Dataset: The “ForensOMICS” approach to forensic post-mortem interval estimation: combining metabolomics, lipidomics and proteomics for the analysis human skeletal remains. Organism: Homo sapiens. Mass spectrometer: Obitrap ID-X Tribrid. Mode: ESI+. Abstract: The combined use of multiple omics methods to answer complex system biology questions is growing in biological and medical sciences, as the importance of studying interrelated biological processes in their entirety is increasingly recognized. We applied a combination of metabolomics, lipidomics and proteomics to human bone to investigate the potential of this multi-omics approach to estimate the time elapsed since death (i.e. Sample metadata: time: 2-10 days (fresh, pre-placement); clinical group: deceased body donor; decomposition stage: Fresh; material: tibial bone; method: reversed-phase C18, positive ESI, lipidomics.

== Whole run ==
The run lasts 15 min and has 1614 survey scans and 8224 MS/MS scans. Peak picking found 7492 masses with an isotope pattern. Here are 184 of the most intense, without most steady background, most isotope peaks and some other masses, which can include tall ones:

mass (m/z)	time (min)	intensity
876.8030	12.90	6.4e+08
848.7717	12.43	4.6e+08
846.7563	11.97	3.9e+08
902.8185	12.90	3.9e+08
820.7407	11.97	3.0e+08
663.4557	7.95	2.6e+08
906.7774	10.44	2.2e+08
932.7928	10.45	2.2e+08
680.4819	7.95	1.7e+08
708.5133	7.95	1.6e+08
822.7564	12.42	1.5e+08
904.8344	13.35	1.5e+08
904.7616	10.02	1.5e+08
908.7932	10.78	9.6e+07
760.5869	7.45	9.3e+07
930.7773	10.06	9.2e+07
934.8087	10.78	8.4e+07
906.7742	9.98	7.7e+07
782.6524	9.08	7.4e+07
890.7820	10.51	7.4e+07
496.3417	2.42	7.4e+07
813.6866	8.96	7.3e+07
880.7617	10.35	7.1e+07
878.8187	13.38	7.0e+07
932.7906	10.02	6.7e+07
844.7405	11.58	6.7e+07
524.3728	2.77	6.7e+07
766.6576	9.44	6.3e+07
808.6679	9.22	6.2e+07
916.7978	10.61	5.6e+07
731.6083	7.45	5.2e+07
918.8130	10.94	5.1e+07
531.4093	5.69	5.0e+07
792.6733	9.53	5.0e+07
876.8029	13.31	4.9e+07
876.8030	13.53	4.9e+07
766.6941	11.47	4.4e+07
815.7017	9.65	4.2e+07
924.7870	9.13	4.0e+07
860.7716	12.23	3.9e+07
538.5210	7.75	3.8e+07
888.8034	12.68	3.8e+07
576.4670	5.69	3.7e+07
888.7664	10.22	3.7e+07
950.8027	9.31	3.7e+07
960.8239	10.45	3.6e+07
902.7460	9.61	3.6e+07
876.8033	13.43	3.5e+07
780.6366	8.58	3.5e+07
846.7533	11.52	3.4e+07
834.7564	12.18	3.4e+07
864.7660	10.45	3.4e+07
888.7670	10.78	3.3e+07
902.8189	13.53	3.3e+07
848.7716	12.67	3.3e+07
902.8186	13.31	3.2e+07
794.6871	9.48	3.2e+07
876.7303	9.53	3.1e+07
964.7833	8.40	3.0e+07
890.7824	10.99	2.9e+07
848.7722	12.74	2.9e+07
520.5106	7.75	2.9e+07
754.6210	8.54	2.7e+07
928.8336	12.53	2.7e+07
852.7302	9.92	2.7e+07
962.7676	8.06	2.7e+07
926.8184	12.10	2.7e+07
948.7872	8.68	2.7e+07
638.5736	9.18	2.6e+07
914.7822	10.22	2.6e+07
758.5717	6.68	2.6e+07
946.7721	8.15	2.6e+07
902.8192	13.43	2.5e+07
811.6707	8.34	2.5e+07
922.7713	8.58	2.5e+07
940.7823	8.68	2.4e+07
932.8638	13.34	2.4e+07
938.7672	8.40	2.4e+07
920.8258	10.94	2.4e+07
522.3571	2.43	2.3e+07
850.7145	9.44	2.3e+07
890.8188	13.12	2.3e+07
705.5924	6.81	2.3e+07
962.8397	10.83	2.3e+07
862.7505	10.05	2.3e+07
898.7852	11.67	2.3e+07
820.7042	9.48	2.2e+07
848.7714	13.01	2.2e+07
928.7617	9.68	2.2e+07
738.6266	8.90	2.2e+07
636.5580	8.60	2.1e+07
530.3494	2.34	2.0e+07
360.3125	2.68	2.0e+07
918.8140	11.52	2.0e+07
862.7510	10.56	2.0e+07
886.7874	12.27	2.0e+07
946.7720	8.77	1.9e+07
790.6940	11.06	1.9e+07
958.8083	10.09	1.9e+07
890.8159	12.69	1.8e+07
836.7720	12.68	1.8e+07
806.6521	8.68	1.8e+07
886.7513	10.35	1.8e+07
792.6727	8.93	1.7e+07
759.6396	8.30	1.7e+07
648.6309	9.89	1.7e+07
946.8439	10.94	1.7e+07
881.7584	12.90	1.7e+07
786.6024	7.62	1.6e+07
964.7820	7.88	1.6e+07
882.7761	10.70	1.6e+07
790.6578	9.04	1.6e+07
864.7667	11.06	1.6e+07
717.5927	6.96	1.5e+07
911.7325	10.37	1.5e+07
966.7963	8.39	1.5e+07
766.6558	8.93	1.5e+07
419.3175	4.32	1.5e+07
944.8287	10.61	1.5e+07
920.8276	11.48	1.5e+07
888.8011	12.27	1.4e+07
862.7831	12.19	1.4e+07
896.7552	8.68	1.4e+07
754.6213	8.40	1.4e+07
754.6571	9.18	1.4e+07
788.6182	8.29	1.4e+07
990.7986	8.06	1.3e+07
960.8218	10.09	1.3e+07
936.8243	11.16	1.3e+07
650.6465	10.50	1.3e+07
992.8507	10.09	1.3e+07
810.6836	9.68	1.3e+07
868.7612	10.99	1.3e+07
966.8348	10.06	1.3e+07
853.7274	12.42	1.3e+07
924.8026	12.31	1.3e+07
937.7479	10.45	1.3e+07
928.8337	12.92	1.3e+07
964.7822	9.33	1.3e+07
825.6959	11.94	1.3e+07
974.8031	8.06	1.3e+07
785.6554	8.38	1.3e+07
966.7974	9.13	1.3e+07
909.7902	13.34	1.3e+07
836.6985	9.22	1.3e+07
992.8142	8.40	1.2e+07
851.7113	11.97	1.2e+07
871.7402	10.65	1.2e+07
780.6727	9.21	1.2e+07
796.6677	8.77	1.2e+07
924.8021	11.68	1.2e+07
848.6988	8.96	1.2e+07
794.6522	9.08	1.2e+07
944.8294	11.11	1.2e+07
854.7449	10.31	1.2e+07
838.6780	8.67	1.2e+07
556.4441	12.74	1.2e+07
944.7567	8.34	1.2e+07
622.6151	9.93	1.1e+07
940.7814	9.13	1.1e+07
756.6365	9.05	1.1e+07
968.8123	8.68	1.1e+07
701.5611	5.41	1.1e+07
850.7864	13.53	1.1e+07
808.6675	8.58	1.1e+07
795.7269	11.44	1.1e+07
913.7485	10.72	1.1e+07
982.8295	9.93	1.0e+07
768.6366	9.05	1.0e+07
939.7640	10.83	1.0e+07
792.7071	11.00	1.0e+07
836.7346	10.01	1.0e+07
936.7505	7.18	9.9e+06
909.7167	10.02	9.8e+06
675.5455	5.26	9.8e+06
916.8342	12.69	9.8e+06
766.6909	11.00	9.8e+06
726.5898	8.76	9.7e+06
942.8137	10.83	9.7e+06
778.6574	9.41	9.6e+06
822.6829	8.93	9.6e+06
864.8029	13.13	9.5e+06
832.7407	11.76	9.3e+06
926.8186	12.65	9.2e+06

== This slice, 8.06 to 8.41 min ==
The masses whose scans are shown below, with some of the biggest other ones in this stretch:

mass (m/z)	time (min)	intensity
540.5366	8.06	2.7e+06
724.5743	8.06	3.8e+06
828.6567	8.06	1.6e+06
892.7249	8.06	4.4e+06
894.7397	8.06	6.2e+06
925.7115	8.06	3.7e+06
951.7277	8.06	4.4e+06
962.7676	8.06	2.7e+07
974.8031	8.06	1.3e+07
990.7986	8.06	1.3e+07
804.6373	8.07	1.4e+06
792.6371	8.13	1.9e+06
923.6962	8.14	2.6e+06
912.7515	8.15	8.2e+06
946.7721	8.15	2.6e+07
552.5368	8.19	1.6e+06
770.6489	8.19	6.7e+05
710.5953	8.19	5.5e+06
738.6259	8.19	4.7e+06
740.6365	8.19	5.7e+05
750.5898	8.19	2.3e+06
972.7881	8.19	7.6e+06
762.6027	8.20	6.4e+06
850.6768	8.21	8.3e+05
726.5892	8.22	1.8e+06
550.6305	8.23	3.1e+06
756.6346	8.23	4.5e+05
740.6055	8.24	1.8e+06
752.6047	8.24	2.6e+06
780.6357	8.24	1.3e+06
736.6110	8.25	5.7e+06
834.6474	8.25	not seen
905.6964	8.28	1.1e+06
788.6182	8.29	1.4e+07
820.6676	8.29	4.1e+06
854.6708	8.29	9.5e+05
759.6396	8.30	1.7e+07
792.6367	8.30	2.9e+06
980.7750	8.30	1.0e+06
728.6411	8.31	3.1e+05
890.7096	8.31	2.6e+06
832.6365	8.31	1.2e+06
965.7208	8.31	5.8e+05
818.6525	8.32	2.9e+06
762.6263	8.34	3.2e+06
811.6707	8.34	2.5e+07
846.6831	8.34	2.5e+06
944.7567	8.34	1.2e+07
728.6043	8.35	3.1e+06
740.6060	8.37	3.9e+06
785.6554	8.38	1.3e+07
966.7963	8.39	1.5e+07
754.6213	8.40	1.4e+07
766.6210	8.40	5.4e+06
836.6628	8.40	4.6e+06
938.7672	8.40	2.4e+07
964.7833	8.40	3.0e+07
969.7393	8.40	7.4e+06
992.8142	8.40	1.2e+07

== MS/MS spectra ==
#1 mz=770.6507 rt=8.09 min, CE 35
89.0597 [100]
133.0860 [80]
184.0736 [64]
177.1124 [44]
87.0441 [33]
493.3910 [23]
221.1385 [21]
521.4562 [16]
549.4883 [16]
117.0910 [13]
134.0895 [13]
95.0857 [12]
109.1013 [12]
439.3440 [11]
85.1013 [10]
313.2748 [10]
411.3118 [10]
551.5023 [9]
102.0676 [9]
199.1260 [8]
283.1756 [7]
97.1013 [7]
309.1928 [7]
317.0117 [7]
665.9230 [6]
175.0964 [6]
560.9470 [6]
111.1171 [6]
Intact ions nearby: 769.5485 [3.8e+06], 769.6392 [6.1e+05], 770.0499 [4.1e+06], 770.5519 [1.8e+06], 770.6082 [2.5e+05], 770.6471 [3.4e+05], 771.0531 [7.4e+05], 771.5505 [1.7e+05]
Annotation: Low-mass fragments fit 117.0910 C6H13O2+, 111.1171 C8H15+, 109.1013 C8H13+, 97.1013 C7H13+, 95.0857 C7H11+, 89.0597 C4H9O2+, 87.0441 C4H7O2+, 85.1013 C6H13+. The spectrum may be mixed.

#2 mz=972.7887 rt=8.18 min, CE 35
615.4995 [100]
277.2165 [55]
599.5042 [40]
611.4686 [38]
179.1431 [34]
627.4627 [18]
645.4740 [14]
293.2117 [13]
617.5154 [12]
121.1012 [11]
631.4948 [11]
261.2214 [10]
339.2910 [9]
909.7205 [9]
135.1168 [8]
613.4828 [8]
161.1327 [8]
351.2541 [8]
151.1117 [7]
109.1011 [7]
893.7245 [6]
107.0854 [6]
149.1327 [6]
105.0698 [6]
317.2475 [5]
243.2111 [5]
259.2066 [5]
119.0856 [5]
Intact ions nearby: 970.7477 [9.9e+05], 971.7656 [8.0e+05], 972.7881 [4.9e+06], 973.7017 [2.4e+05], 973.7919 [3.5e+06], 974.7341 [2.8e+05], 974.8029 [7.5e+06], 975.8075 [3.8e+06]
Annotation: Low-mass fragments fit 161.1327 C12H17+, 151.1117 C10H15O+, 149.1327 C11H17+, 135.1168 C10H15+, 121.1012 C9H13+, 109.1011 C8H13+, 107.0854 C8H11+, 105.0698 C8H9+.

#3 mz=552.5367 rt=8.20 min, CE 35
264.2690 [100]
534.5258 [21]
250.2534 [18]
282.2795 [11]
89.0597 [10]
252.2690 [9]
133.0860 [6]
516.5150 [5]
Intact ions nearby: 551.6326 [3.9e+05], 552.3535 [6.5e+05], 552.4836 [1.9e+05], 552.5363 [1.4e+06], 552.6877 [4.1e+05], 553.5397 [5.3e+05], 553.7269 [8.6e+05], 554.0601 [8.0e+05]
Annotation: The fragments point to ceramide: Cer 18:1;O2/17:0, C35H69NO3, [M+H]+.
Peaks:
- 250.2534 = C17H32N+
- 252.2690 = C17H34N+
- 264.2690 = C18H34N+
- 282.2795 = C18H36NO+
- 516.5150 = C35H66NO+ (2 H2O lost)
- 534.5258 = C35H68NO2+ (H2O lost)

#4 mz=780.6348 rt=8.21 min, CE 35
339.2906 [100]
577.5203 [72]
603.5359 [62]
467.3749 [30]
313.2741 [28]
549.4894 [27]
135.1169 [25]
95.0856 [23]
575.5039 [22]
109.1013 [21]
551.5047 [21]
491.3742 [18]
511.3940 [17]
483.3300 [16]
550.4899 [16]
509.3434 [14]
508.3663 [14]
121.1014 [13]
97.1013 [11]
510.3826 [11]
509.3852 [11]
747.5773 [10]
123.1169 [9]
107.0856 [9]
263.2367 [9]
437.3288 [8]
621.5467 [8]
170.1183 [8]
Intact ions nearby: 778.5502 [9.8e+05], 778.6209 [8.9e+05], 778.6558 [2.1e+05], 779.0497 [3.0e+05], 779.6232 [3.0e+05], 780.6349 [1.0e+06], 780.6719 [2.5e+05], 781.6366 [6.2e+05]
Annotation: Low-mass fragments fit 170.1183 C9H16NO2+, 135.1169 C10H15+, 123.1169 C9H15+, 121.1014 C9H13+, 109.1013 C8H13+, 107.0856 C8H11+, 97.1013 C7H13+, 95.0856 C7H11+.

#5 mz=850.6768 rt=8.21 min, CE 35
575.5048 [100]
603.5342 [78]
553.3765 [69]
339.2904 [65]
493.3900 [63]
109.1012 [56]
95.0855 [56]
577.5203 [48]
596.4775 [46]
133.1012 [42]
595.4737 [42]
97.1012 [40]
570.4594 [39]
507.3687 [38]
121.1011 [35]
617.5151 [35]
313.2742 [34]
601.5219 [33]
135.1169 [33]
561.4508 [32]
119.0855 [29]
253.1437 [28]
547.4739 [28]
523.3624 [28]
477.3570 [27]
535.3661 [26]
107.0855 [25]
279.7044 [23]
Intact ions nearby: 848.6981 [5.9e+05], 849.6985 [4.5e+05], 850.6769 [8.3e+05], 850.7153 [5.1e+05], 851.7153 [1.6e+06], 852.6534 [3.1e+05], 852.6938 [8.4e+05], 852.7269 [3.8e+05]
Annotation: Ion formula probably C47H94N3NaO6P+. Another ion of the same compound would help confirm this. Estimated probability 0.60.
Peaks:
- 95.0855 = C7H11+
- 97.1012 = C7H13+
- 107.0855 = C8H11+
- 109.1012 = C8H13+
- 119.0855 = C9H11+
- 121.1011 = C9H13+
- 135.1169 = C10H15+
- 523.3624 = C27H53N2NaO4P+
- 535.3661 = C28H53N2NaO4P+
- 553.3765 = C28H55N2NaO5P+
- 595.4737 = C35H66NO4P+•

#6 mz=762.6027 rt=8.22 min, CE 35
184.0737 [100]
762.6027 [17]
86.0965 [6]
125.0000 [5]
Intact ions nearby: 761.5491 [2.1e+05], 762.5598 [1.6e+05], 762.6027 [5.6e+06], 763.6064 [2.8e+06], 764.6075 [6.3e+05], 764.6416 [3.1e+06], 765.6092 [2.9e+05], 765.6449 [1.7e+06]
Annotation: Fragments are those of a phosphatidylcholine. Mass fits PC 34:0, C42H84NO8P, as [M+H]+.
Peaks:
- 86.0965 = C5H12N+
- 125.0000 = C2H6O4P+
- 184.0737 = C5H15NO4P+
- 762.6027 = precursor

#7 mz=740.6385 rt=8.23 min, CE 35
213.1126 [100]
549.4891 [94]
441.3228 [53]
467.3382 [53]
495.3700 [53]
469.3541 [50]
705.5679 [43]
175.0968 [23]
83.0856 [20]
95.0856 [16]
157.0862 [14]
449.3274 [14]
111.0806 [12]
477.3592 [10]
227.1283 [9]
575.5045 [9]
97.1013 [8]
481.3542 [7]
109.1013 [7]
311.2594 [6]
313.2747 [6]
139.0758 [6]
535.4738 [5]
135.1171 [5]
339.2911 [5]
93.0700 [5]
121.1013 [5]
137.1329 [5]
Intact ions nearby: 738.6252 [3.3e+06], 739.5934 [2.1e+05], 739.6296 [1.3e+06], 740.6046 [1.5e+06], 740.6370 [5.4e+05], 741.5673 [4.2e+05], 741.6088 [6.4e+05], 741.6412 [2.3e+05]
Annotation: Composition C44H86NO7+; not identified further. This scan alone may not settle the call. Estimated probability 0.92. The spectrum may be mixed.
Peaks:
- 83.0856 = C6H11+
- 93.0700 = C7H9+
- 95.0856 = C7H11+
- 97.1013 = C7H13+
- 109.1013 = C8H13+
- 111.0806 = C7H11O+
- 121.1013 = C9H13+
- 135.1171 = C10H15+
- 137.1329 = C10H17+
- 139.0758 = C8H11O2+
- 157.0862 = C8H13O3+
- 175.0968 = C8H15O4+
- 213.1126 = C11H17O4+
- 227.1283 = C12H19O4+
- 311.2594 = C19H35O3+
- 313.2747 = C19H37O3+
- 441.3228 = C25H45O6+
- 469.3541 = C27H49O6+
- 535.4738 = C34H63O4+
- 549.4891 = C35H65O4+ (C9H21NO3 lost)

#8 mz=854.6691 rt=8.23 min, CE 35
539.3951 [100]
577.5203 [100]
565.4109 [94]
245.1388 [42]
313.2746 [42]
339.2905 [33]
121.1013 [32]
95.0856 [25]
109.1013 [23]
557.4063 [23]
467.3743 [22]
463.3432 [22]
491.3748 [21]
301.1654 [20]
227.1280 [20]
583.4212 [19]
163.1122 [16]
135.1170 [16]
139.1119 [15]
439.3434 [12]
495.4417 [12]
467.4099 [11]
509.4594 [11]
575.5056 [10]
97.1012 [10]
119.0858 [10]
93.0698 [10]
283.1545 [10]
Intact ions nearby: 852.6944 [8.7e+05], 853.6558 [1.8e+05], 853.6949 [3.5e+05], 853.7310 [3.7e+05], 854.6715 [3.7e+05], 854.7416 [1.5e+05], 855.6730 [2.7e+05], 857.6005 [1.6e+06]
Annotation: Low-mass fragments fit 163.1122 C11H15O+, 139.1119 C9H15O+, 135.1170 C10H15+, 121.1013 C9H13+, 119.0858 C9H11+, 109.1013 C8H13+, 97.1012 C7H13+, 95.0856 C7H11+, 93.0698 C7H9+.

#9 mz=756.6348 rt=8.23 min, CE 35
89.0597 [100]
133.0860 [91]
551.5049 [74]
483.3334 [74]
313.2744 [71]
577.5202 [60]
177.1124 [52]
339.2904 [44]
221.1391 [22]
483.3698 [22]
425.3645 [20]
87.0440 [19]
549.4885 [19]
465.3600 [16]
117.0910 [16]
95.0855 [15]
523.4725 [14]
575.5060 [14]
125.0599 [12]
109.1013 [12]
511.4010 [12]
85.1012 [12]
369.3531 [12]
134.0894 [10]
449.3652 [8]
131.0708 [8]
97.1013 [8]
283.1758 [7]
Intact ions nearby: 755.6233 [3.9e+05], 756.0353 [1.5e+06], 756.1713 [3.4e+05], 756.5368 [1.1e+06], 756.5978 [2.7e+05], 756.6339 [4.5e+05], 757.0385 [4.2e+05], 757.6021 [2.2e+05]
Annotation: Ion formula probably C44H86NO8+. This scan alone may not settle the call. Estimated probability 0.71. The spectrum may be mixed.
Peaks:
- 85.1012 = C6H13+
- 87.0440 = C4H7O2+
- 95.0855 = C7H11+
- 97.1013 = C7H13+
- 109.1013 = C8H13+
- 117.0910 = C6H13O2+
- 125.0599 = C7H9O2+
- 131.0708 = C6H11O3+
- 283.1758 = C12H27O7+
- 313.2744 = C19H37O3+
- 339.2904 = C21H39O3+
- 369.3531 = C27H45+
- 425.3645 = C26H49O4+
- 483.3698 = C28H51O6+
- 511.4010 = C30H55O6+
- 523.4725 = C33H63O4+
- 549.4885 = C35H65O4+
- 551.5049 = C35H67O4+
- 577.5202 = C37H69O4+ (C7H17NO4 lost)

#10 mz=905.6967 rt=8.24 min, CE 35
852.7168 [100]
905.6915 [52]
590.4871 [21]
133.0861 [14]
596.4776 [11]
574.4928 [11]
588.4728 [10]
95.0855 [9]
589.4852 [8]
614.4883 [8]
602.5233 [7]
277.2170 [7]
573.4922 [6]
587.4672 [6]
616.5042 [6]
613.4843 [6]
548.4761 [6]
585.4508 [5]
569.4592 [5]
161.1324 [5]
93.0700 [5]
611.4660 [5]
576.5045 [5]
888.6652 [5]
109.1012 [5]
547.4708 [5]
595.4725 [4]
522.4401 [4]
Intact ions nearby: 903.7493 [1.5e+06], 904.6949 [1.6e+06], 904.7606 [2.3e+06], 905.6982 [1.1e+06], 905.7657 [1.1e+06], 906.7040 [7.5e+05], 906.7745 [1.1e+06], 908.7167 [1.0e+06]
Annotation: Low-mass fragments fit 161.1324 C12H17+, 95.0855 C7H11+.

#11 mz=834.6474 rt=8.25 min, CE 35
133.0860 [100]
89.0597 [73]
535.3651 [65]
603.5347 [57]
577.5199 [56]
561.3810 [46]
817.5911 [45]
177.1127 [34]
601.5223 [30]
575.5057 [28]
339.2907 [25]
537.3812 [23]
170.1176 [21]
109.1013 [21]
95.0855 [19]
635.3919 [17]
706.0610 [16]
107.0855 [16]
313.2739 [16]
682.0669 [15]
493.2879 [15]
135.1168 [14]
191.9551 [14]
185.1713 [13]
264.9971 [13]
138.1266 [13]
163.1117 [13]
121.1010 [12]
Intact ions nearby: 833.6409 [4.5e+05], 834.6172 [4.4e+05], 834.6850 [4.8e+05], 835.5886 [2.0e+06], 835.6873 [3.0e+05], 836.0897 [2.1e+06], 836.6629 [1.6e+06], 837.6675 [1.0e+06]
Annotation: Low-mass fragments fit 170.1176 C9H16NO2+, 163.1117 C11H15O+, 135.1168 C10H15+, 121.1010 C9H13+, 109.1013 C8H13+, 107.0855 C8H11+, 95.0855 C7H11+, 89.0597 C4H9O2+.

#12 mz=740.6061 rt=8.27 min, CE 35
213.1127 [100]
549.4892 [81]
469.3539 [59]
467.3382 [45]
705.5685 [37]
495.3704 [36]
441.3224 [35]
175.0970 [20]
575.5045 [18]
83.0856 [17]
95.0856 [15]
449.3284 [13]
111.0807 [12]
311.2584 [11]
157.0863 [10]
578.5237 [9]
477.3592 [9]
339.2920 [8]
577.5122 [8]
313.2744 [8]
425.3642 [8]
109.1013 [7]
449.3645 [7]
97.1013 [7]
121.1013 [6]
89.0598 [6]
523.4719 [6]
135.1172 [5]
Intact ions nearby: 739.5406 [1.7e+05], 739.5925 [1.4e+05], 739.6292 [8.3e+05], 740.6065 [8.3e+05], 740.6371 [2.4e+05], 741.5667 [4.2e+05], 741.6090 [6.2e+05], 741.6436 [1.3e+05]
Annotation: Ion formula probably C43H82NO8+.
Peaks:
- 83.0856 = C6H11+
- 95.0856 = C7H11+
- 97.1013 = C7H13+
- 109.1013 = C8H13+
- 111.0807 = C7H11O+
- 121.1013 = C9H13+
- 135.1172 = C10H15+
- 157.0863 = C8H13O3+
- 175.0970 = C8H15O4+
- 213.1127 = C11H17O4+
- 311.2584 = C19H35O3+
- 313.2744 = C19H37O3+
- 425.3642 = C26H49O4+
- 441.3224 = C25H45O6+
- 449.3645 = C28H49O4+
- 467.3382 = C27H47O6+
- 469.3539 = C27H49O6+
- 495.3704 = C29H51O6+
- 523.4719 = C33H63O4+
- 549.4892 = C35H65O4+ (C8H17NO4 lost)
- 575.5045 = C37H67O4+ (C6H15NO4 lost)
- 705.5685 = C43H77O7+ (H2O + NH3 lost)

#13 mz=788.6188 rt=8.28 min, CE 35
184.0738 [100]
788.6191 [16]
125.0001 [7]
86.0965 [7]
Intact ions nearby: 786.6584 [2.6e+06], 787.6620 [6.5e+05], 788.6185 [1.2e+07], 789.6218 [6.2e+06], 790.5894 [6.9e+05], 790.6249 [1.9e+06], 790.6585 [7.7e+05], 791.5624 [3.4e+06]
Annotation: Lipid PC 36:1 (C44H86NO8P, [M+H]+); chains and positions are not fixed. Estimated probability 0.96.
Peaks:
- 86.0965 = C5H12N+
- 125.0001 = C2H6O4P+
- 184.0738 = C5H15NO4P+
- 788.6191 = precursor

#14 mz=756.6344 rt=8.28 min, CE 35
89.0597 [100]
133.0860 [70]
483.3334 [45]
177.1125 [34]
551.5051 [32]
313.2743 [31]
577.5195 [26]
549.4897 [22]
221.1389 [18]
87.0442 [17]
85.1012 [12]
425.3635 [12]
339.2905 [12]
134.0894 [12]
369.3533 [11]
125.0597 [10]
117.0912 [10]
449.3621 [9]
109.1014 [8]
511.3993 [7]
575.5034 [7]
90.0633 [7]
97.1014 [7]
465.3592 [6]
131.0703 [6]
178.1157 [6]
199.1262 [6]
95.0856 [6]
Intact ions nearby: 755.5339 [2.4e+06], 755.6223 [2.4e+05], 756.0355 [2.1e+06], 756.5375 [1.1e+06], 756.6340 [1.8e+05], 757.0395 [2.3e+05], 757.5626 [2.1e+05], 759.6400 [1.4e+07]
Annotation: Ion formula probably C44H86NO8+. This scan alone may not settle the call. Estimated probability 0.71. The spectrum may be mixed.
Peaks:
- 85.1012 = C6H13+
- 87.0442 = C4H7O2+
- 95.0856 = C7H11+
- 97.1014 = C7H13+
- 109.1014 = C8H13+
- 117.0912 = C6H13O2+
- 125.0597 = C7H9O2+
- 131.0703 = C6H11O3+
- 313.2743 = C19H37O3+
- 339.2905 = C21H39O3+
- 369.3533 = C27H45+
- 425.3635 = C26H49O4+
- 511.3993 = C30H55O6+
- 549.4897 = C35H65O4+
- 551.5051 = C35H67O4+
- 577.5195 = C37H69O4+ (C7H17NO4 lost)

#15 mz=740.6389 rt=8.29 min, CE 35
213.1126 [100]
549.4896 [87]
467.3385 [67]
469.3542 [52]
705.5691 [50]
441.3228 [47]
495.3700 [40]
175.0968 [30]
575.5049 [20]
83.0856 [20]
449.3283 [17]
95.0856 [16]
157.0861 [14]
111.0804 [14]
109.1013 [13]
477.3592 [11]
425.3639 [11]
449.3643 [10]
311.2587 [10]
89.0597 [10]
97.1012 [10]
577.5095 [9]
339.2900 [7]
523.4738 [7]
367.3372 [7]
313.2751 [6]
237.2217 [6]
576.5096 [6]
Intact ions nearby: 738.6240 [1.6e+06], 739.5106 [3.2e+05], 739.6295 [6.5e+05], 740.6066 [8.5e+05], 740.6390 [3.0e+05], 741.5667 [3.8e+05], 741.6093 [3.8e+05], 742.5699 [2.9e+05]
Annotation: Composition C44H86NO7+; not identified further. Estimated probability 0.92. Likely class: Glycerolipids. This scan alone may not settle the call. The spectrum may be mixed.
Peaks:
- 83.0856 = C6H11+
- 95.0856 = C7H11+
- 97.1012 = C7H13+
- 109.1013 = C8H13+
- 111.0804 = C7H11O+
- 157.0861 = C8H13O3+
- 175.0968 = C8H15O4+
- 213.1126 = C11H17O4+
- 237.2217 = C16H29O+
- 311.2587 = C19H35O3+
- 313.2751 = C19H37O3+
- 339.2900 = C21H39O3+
- 367.3372 = C27H43+
- 425.3639 = C26H49O4+
- 441.3228 = C25H45O6+
- 469.3542 = C27H49O6+
- 523.4738 = C33H63O4+
- 549.4896 = C35H65O4+ (C9H21NO3 lost)

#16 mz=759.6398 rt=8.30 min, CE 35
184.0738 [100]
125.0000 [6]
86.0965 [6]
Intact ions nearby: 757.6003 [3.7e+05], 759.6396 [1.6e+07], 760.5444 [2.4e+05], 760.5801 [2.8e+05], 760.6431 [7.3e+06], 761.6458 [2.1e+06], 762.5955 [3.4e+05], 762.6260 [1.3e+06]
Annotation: Ion C43H88N2O6P+, likely [M+H]+ of C43H87N2O6P; structure open. Estimated probability 0.97. Likely class: Sphingolipids.
Peaks:
- 86.0965 = C5H12N+
- 125.0000 = C2H6O4P+
- 184.0738 = C5H15NO4P+

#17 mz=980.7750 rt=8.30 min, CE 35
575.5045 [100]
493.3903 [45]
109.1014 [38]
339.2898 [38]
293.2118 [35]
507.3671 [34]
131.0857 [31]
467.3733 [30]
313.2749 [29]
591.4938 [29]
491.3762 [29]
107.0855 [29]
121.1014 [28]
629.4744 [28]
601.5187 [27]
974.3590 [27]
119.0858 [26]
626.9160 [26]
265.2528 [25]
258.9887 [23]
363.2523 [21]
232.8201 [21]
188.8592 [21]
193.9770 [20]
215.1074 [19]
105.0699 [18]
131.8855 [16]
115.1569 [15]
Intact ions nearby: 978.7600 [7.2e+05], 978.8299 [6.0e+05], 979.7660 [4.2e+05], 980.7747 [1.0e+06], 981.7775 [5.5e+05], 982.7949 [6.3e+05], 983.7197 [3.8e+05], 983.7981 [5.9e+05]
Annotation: Low-mass fragments fit 131.0857 C10H11+, 121.1014 C9H13+, 119.0858 C9H11+, 109.1014 C8H13+, 107.0855 C8H11+, 105.0699 C8H9+.

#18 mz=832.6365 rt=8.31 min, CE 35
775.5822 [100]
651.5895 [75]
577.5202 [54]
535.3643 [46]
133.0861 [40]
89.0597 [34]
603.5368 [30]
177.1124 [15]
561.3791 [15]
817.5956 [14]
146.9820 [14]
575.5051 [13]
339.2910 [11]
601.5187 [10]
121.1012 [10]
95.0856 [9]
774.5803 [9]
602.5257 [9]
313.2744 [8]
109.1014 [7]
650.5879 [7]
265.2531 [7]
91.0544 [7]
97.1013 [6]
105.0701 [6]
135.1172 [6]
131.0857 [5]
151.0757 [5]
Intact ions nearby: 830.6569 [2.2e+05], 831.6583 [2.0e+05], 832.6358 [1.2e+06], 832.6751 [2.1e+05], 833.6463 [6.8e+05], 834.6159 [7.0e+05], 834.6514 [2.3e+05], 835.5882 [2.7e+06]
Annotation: Ion formula probably C42H90NO14+. This spectrum alone may not be enough to confirm it.

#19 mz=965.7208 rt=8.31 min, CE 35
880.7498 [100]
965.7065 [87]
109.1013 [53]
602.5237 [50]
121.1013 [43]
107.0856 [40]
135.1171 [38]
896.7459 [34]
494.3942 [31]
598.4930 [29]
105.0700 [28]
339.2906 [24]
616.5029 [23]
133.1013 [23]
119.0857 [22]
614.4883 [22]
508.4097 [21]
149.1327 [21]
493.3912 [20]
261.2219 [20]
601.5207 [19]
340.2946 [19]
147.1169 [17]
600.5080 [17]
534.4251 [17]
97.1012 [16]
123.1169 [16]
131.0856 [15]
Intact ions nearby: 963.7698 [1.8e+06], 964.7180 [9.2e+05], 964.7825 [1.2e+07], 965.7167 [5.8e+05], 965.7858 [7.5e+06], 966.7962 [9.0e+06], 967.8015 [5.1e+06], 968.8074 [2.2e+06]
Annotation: Low-mass fragments fit 149.1327 C11H17+, 147.1169 C11H15+, 135.1171 C10H15+, 131.0856 C10H11+, 123.1169 C9H15+, 121.1013 C9H13+, 119.0857 C9H11+, 109.1013 C8H13+, 107.0856 C8H11+, 105.0700 C8H9+, 97.1012 C7H13+. The spectrum may be mixed.

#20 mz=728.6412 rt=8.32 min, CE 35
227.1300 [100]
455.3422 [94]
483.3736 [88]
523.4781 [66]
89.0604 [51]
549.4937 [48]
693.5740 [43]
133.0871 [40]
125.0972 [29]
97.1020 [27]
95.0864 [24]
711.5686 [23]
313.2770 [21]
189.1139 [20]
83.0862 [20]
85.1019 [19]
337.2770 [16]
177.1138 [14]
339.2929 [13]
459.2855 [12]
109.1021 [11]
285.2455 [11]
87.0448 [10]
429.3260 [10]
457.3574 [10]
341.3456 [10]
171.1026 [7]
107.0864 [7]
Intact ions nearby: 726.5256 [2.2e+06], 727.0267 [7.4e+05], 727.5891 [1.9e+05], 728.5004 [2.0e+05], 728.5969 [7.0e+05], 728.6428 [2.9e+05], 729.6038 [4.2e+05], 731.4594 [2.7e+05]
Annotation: Low-mass fragments fit 89.0604 C4H9O2+, 87.0448 C4H7O2+, 85.1019 C6H13+, 83.0862 C6H11+. The spectrum may be mixed.

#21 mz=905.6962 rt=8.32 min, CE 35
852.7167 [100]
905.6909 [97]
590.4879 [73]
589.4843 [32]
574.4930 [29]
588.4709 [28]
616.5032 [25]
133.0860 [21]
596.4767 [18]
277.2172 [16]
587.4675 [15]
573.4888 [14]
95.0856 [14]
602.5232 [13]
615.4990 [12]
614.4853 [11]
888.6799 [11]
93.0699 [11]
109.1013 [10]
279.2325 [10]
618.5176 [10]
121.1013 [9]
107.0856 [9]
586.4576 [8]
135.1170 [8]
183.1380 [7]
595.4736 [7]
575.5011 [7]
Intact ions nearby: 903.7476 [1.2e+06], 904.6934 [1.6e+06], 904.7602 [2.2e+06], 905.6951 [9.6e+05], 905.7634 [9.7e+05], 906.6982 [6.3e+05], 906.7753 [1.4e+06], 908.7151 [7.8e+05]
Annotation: Low-mass fragments fit 135.1170 C10H15+, 121.1013 C9H13+, 109.1013 C8H13+, 107.0856 C8H11+, 95.0856 C7H11+, 93.0699 C7H9+. The spectrum may be mixed.

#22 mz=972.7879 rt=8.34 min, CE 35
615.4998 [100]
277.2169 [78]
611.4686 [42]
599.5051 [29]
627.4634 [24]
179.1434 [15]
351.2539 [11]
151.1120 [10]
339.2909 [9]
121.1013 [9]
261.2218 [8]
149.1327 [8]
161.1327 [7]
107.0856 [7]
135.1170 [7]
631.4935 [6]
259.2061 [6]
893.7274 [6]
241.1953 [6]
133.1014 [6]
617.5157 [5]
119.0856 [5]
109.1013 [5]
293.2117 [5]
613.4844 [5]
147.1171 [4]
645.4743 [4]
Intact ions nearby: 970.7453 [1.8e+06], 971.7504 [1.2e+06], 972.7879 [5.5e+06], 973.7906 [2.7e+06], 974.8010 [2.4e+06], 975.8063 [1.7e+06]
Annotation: Low-mass fragments fit 161.1327 C12H17+, 151.1120 C10H15O+, 149.1327 C11H17+, 135.1170 C10H15+, 121.1013 C9H13+, 119.0856 C9H11+, 107.0856 C8H11+.

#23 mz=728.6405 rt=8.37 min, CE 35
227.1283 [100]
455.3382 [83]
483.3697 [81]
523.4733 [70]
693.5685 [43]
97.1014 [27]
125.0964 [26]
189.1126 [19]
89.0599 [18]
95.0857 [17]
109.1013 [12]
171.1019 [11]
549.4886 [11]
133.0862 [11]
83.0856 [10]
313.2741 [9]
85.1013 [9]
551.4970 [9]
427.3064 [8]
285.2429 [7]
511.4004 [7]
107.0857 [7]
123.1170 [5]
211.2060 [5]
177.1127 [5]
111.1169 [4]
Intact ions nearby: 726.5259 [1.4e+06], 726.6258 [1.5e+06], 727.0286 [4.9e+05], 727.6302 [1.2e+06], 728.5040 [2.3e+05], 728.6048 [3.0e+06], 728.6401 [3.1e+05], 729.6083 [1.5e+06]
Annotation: Ion formula probably C43H86NO7+. The spectrum may be mixed.
Peaks:
- 83.0856 = C6H11+
- 85.1013 = C6H13+
- 95.0857 = C7H11+
- 97.1014 = C7H13+
- 107.0857 = C8H11+
- 109.1013 = C8H13+
- 111.1169 = C8H15+
- 123.1170 = C9H15+
- 125.0964 = C8H13O+
- 171.1019 = C9H15O3+
- 189.1126 = C9H17O4+
- 211.2060 = C14H27O+
- 227.1283 = C12H19O4+
- 285.2429 = C17H33O3+
- 313.2741 = C19H37O3+
- 523.4733 = C33H63O4+

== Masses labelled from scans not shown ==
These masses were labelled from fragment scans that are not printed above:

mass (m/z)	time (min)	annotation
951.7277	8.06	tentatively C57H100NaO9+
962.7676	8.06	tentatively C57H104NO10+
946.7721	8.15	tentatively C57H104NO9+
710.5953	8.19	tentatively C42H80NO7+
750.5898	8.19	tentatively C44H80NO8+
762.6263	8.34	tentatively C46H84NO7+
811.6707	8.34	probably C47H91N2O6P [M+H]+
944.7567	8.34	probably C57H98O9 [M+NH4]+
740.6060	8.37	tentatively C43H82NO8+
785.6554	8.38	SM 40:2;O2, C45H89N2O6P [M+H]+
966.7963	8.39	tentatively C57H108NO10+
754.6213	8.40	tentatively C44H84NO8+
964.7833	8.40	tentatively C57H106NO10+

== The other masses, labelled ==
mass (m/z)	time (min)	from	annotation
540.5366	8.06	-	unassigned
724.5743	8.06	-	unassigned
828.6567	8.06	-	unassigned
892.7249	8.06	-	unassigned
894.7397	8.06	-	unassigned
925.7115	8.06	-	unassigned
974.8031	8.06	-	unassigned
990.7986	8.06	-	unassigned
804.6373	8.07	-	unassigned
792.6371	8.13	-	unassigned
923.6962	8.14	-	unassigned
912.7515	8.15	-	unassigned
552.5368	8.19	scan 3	Cer 18:1;O2/17:0, C35H69NO3 [M+H]+
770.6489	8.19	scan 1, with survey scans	probably an isotope peak of 768.6365
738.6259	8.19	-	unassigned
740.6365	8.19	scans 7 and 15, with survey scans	probably an isotope peak of 738.6259, and not the ion that its scan alone suggests
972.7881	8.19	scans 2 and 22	unassigned
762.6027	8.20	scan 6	PC 34:0, C42H84NO8P [M+H]+
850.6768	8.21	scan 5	tentatively C47H94N3NaO6P+
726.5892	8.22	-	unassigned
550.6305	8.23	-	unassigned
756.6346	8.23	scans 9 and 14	tentatively C44H86NO8+ (the spectrum may be mixed)
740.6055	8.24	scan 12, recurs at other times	tentatively C43H82NO8+ (perhaps background, or a peak's tail)
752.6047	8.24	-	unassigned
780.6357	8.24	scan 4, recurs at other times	unassigned (perhaps background, or a peak's tail)
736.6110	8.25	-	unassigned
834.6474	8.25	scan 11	unassigned
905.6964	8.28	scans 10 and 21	unassigned
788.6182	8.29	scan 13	PC 36:1, C44H86NO8P [M+H]+
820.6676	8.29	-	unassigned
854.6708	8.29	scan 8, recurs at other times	unassigned (perhaps background, or a peak's tail)
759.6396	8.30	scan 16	probably C43H87N2O6P [M+H]+
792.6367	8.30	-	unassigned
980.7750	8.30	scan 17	unassigned
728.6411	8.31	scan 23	tentatively C43H86NO7+ (the spectrum may be mixed)
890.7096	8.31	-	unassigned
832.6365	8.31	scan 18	tentatively C42H90NO14+
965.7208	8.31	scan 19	unassigned
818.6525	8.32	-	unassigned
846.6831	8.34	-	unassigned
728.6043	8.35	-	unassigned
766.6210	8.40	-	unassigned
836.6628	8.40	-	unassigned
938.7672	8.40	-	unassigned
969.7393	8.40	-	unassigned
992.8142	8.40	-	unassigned